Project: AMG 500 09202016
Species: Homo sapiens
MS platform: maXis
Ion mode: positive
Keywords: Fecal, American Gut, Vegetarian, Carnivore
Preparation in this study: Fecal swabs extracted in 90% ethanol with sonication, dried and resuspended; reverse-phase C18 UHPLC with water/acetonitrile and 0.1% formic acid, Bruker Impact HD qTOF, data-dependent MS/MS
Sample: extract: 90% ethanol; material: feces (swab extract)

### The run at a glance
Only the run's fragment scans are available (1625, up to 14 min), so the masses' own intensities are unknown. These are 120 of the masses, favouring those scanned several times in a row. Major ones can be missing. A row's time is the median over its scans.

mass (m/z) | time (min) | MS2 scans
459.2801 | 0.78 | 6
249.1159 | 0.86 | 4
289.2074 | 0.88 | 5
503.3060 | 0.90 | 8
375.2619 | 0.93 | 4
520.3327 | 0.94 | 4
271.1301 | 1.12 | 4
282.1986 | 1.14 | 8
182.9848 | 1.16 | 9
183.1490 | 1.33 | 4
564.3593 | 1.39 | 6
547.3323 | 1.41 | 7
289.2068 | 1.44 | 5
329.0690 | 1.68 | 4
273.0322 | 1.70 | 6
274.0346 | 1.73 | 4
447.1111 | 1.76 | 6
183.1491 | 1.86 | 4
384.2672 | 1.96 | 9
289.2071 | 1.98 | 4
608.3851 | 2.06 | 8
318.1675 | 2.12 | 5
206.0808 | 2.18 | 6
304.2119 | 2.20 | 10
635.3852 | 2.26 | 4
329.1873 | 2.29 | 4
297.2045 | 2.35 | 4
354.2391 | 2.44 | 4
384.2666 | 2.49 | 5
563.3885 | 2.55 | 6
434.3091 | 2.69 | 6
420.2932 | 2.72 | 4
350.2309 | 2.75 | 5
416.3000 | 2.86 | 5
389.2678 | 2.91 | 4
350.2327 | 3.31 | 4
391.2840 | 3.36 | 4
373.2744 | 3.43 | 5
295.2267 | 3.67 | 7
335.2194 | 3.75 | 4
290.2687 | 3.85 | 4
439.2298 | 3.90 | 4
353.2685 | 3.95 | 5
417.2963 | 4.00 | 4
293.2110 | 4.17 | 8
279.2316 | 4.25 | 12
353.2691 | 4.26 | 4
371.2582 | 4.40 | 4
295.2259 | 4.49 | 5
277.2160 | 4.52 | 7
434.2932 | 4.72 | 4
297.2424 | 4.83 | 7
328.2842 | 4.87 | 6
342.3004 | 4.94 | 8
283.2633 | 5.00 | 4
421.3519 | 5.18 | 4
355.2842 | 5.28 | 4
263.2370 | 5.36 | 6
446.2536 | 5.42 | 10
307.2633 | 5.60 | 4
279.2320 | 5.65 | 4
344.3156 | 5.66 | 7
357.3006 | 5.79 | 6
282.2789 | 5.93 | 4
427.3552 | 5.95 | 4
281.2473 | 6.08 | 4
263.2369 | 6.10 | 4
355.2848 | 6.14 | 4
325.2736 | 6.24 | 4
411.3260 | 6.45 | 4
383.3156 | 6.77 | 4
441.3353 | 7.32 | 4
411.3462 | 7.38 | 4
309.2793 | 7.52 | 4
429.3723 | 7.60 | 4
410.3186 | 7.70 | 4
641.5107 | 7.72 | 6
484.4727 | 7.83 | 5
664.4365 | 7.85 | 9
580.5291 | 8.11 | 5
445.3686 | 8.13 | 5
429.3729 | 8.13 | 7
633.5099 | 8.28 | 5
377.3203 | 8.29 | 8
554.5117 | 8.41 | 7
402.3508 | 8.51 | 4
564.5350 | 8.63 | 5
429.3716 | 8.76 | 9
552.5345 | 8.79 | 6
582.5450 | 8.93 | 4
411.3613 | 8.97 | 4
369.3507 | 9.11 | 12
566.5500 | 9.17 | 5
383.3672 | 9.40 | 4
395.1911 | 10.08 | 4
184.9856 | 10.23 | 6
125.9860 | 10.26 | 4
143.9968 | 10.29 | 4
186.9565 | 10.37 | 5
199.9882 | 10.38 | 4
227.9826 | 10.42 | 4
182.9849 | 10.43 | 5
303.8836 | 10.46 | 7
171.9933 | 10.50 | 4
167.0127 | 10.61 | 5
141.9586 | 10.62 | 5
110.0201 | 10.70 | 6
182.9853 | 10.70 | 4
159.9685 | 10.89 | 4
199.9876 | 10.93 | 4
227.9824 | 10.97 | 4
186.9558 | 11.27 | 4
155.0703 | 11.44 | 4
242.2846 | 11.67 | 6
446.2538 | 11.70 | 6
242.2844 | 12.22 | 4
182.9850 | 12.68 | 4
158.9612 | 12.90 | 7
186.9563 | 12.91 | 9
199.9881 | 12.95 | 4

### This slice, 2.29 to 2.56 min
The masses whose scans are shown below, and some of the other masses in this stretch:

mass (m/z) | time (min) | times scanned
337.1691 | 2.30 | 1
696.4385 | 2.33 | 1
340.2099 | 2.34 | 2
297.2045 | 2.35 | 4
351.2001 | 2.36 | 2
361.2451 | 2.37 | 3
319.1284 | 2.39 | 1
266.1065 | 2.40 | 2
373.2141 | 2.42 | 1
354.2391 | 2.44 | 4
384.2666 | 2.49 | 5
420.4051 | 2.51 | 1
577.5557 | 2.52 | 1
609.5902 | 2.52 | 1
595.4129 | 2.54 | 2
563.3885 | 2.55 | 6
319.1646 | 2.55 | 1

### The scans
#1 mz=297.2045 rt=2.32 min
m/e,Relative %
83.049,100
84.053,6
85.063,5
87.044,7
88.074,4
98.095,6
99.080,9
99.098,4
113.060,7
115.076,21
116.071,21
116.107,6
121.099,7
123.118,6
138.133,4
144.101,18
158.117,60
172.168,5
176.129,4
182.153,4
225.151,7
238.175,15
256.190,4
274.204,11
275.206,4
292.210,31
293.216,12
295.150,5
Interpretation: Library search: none. No confident formula. Fragments with one fitting formula: 115.076 C6H11O2+, 87.044 C4H7O2+.

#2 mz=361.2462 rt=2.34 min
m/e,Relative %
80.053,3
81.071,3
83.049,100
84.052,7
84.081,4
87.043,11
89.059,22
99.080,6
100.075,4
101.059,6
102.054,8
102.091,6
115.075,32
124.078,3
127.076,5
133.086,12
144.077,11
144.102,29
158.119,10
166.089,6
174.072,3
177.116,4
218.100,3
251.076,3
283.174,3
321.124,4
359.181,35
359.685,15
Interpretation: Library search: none. No confident formula. Fragments with one fitting formula: 133.086 C6H13O3+, 127.076 C7H11O2+, 102.054 C4H8NO2+, 89.059 C4H9O2+, 87.043 C4H7O2+. Often a marker: 89.059 (polyethylene glycol unit); isomers are possible.

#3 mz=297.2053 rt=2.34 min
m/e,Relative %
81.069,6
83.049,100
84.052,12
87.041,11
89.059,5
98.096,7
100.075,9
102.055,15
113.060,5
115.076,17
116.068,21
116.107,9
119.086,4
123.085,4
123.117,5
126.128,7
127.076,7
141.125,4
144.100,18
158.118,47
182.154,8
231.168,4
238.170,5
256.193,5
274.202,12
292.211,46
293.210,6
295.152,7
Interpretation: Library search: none. No confident formula. Fragments with one fitting formula: 127.076 C7H11O2+, 126.128 C8H16N+, 115.076 C6H11O2+, 98.096 C6H12N+, 81.069 C6H9+.

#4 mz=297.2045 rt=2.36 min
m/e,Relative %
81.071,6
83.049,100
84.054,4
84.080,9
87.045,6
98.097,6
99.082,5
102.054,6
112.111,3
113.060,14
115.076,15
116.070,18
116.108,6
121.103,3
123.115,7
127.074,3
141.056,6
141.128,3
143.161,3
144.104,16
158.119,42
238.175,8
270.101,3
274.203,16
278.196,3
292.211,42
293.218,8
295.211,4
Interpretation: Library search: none. No confident formula. Fragments with one fitting formula: 116.108 C6H14NO+, 115.076 C6H11O2+, 98.097 C6H12N+, 84.080 C5H10N+.

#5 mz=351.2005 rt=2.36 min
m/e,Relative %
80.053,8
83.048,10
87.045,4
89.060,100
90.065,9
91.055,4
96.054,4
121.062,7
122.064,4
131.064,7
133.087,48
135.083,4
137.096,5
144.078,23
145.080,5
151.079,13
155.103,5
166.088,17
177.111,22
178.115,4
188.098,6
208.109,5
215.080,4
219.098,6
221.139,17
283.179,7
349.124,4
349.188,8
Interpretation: Ion formula probably C16H31O8+. This scan alone may not settle the call.
Candidates for C16H30O8 [M+H]+, with the chance of each: OCCOCCOCCOCC#CCOCCOCCOCCO 6% | C#COCCOCCOCCOCCOCCOCCOCCO 4% | something else 90%
Assigned peaks: m/z 221.139 C10H21O5+ | m/z 177.111 C8H17O4+ | m/z 137.096 C9H13O+ | m/z 89.060 C4H9O2+ | m/z 83.048 C5H7O+

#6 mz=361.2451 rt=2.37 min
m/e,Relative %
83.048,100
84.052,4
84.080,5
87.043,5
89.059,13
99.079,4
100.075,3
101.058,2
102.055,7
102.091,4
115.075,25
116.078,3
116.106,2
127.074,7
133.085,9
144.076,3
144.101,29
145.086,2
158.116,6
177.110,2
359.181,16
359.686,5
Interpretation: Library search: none. No confident formula. Fragments with one fitting formula: 102.055 C4H8NO2+, 89.059 C4H9O2+, 84.080 C5H10N+.

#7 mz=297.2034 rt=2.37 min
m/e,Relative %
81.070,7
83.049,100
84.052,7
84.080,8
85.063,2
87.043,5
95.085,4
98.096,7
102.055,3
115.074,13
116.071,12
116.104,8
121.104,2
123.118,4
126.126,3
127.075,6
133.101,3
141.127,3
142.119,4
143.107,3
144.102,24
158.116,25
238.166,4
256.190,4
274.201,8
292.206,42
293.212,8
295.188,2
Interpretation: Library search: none. No confident formula. Fragments with one fitting formula: 98.096 C6H12N+, 84.080 C5H10N+, 81.070 C6H9+.

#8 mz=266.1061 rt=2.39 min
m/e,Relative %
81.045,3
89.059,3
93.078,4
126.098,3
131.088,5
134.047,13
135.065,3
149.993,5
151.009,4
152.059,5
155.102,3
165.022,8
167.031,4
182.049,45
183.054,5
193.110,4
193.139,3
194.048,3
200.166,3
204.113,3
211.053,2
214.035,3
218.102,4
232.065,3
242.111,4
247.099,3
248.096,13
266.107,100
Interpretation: [M+H]+ of C11H15N5OS, probably CSc1nc(NCC=C(C)CO)c2[nH]cnc2n1. Likely class: Imidazopyrimidines.
Candidates for C11H15N5OS [M+H]+, with the chance of each: CSc1nc(NCC=C(C)CO)c2[nH]cnc2n1 70% | something else 30%
Assigned peaks: m/z 266.107 precursor | m/z 248.096 C11H14N5S+ (loss of H2O) | m/z 232.065 C10H10N5S+ | m/z 218.102 C10H12N5O+ (loss of CH4S) | m/z 204.113 C11H14N3O+ (loss of H2N2S) | m/z 194.048 C7H8N5S+ (*CNc1nc(SC)nc2nc[nH]c12) | m/z 182.049 C6H8N5S+ (*Nc1nc(SC)nc2nc[nH]c12) | m/z 165.022 C6H5N4S+ (*c1nc(SC)nc2nc[nH]c12) | m/z 135.065 C6H7N4+ | m/z 134.047 C7H6N2O+• | m/z 81.045 C4H5N2+

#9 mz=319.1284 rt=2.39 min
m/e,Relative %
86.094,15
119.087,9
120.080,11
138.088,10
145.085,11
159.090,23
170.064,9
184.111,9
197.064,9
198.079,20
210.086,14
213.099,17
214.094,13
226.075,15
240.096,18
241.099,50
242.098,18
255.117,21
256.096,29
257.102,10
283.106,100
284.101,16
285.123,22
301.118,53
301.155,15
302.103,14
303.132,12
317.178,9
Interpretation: Likely formula C16H18N2O5 ([M+H]+, ion C16H19N2O5+).
Assigned peaks: m/z 302.103 C16H16NO5+ (loss of NH3) | m/z 301.118 C16H17N2O4+ (loss of H2O) | m/z 283.106 C16H15N2O3+ (loss of 2 H2O) | m/z 256.096 C15H14NO3+ (loss of CH5NO2) | m/z 214.094 C9H14N2O4+• | m/z 213.099 C10H15NO4+• | m/z 198.079 C12H10N2O+• | m/z 184.111 C13H14N+ | m/z 145.085 C7H13O3+ | m/z 120.080 C8H10N+

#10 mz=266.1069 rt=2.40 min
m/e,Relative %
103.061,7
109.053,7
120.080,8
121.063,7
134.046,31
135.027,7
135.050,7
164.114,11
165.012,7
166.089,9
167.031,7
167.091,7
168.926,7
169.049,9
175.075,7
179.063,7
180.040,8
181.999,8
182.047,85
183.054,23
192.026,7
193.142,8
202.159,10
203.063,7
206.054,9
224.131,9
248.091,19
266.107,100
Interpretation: Ion formula probably C11H16N5OS+. Some main peaks are unassigned, so the spectrum may be mixed.

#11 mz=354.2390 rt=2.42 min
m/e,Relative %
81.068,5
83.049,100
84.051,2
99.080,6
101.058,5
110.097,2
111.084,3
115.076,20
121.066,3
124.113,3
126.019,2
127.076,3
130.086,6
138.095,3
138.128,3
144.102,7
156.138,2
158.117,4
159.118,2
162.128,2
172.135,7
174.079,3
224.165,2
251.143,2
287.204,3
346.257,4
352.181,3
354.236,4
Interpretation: Likely formula C18H31N3O4 ([M+H]+, ion C18H32N3O4+).
Assigned peaks: m/z 354.236 precursor | m/z 144.102 C7H14NO2+ | m/z 130.086 C6H12NO2+ | m/z 115.076 C6H11O2+ | m/z 99.080 C6H11O+ | m/z 83.049 C5H7O+

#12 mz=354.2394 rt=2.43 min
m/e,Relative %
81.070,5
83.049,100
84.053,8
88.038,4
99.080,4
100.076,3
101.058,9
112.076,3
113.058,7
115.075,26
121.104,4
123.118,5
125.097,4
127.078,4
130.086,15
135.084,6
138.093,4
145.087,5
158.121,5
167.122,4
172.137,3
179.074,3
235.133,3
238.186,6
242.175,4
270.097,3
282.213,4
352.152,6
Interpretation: Ion formula probably C18H32N3O4+.
Assigned peaks: m/z 242.175 C13H24NO3+ | m/z 145.087 C7H13O3+ | m/z 130.086 C6H12NO2+ | m/z 125.097 C8H13O+ | m/z 115.075 C6H11O2+ | m/z 83.049 C5H7O+ | m/z 81.070 C6H9+

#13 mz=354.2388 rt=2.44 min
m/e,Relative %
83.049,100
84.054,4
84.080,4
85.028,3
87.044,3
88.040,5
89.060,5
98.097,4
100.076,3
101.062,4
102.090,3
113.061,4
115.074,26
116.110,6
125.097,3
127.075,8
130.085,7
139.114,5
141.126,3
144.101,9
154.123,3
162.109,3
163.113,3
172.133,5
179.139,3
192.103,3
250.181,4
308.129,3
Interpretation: Ion formula probably C18H32N3O4+.
Assigned peaks: m/z 250.181 C15H24NO2+ | m/z 172.133 C9H18NO2+ | m/z 144.101 C7H14NO2+ | m/z 130.085 C6H12NO2+ | m/z 127.075 C7H11O2+ | m/z 115.074 C6H11O2+ | m/z 98.097 C6H12N+ | m/z 88.040 C3H6NO2+ | m/z 84.080 C5H10N+ | m/z 83.049 C5H7O+

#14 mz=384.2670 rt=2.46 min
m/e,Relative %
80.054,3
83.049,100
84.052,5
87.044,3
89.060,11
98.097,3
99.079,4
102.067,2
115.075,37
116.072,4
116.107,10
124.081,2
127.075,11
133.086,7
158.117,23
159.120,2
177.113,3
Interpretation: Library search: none. No confident formula. Fragments with one fitting formula: 133.086 C6H13O3+, 89.060 C4H9O2+.

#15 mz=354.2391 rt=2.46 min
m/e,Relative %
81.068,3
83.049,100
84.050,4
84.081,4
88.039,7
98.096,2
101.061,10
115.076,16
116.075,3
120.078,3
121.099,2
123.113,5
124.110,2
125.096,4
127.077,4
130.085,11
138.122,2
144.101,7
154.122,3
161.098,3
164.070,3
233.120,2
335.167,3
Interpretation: Ion formula probably C18H32N3O4+.
Assigned peaks: m/z 144.101 C7H14NO2+ | m/z 130.085 C6H12NO2+ | m/z 125.096 C8H13O+ | m/z 88.039 C3H6NO2+ | m/z 83.049 C5H7O+

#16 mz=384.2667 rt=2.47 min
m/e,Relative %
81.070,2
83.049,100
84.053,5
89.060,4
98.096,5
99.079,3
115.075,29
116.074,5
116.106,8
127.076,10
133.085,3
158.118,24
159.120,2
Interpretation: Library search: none. No confident formula. Fragments with one fitting formula: 158.118 C8H16NO2+, 127.076 C7H11O2+.

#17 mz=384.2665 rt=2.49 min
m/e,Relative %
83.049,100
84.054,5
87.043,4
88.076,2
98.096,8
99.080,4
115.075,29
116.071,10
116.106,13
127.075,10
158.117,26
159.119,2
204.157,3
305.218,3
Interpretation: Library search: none. No confident formula. Fragments with one fitting formula: 116.071 C5H10NO2+, 98.096 C6H12N+.

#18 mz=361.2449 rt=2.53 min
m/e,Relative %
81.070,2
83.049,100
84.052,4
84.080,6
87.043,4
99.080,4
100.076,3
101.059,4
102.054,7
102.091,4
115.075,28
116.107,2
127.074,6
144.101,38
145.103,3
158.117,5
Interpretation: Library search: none. Tentative formulas, best first: C16H33N4O5+ 0.35. Fragments with one fitting formula: 102.054 C4H8NO2+, 84.080 C5H10N+.

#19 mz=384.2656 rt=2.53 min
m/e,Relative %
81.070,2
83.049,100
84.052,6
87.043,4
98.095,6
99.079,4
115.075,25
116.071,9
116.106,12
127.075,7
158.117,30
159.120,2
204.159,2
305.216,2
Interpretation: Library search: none. Tentative formulas, best first: C21H39NO3P+ 0.10. Fragments with one fitting formula: 116.071 C5H10NO2+, 98.095 C6H12N+.

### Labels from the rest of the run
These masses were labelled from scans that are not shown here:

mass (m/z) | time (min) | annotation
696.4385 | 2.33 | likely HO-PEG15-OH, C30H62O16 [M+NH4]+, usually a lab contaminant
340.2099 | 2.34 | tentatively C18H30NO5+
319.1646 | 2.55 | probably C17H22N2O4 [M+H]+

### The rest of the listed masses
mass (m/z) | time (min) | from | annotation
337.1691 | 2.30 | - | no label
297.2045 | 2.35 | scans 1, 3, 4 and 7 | no label
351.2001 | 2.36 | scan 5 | tentatively C16H31O8+
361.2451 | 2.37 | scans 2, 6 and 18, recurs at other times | no label (perhaps background, or a peak's tail)
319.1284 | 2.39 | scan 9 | probably C16H18N2O5 [M+H]+
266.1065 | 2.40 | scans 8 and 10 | likely CSc1nc(NCC=C(C)CO)c2[nH]cnc2n1, C11H15N5OS [M+H]+
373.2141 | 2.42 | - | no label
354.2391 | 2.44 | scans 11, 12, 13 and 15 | probably C18H31N3O4 [M+H]+
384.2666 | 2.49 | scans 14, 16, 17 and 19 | no label
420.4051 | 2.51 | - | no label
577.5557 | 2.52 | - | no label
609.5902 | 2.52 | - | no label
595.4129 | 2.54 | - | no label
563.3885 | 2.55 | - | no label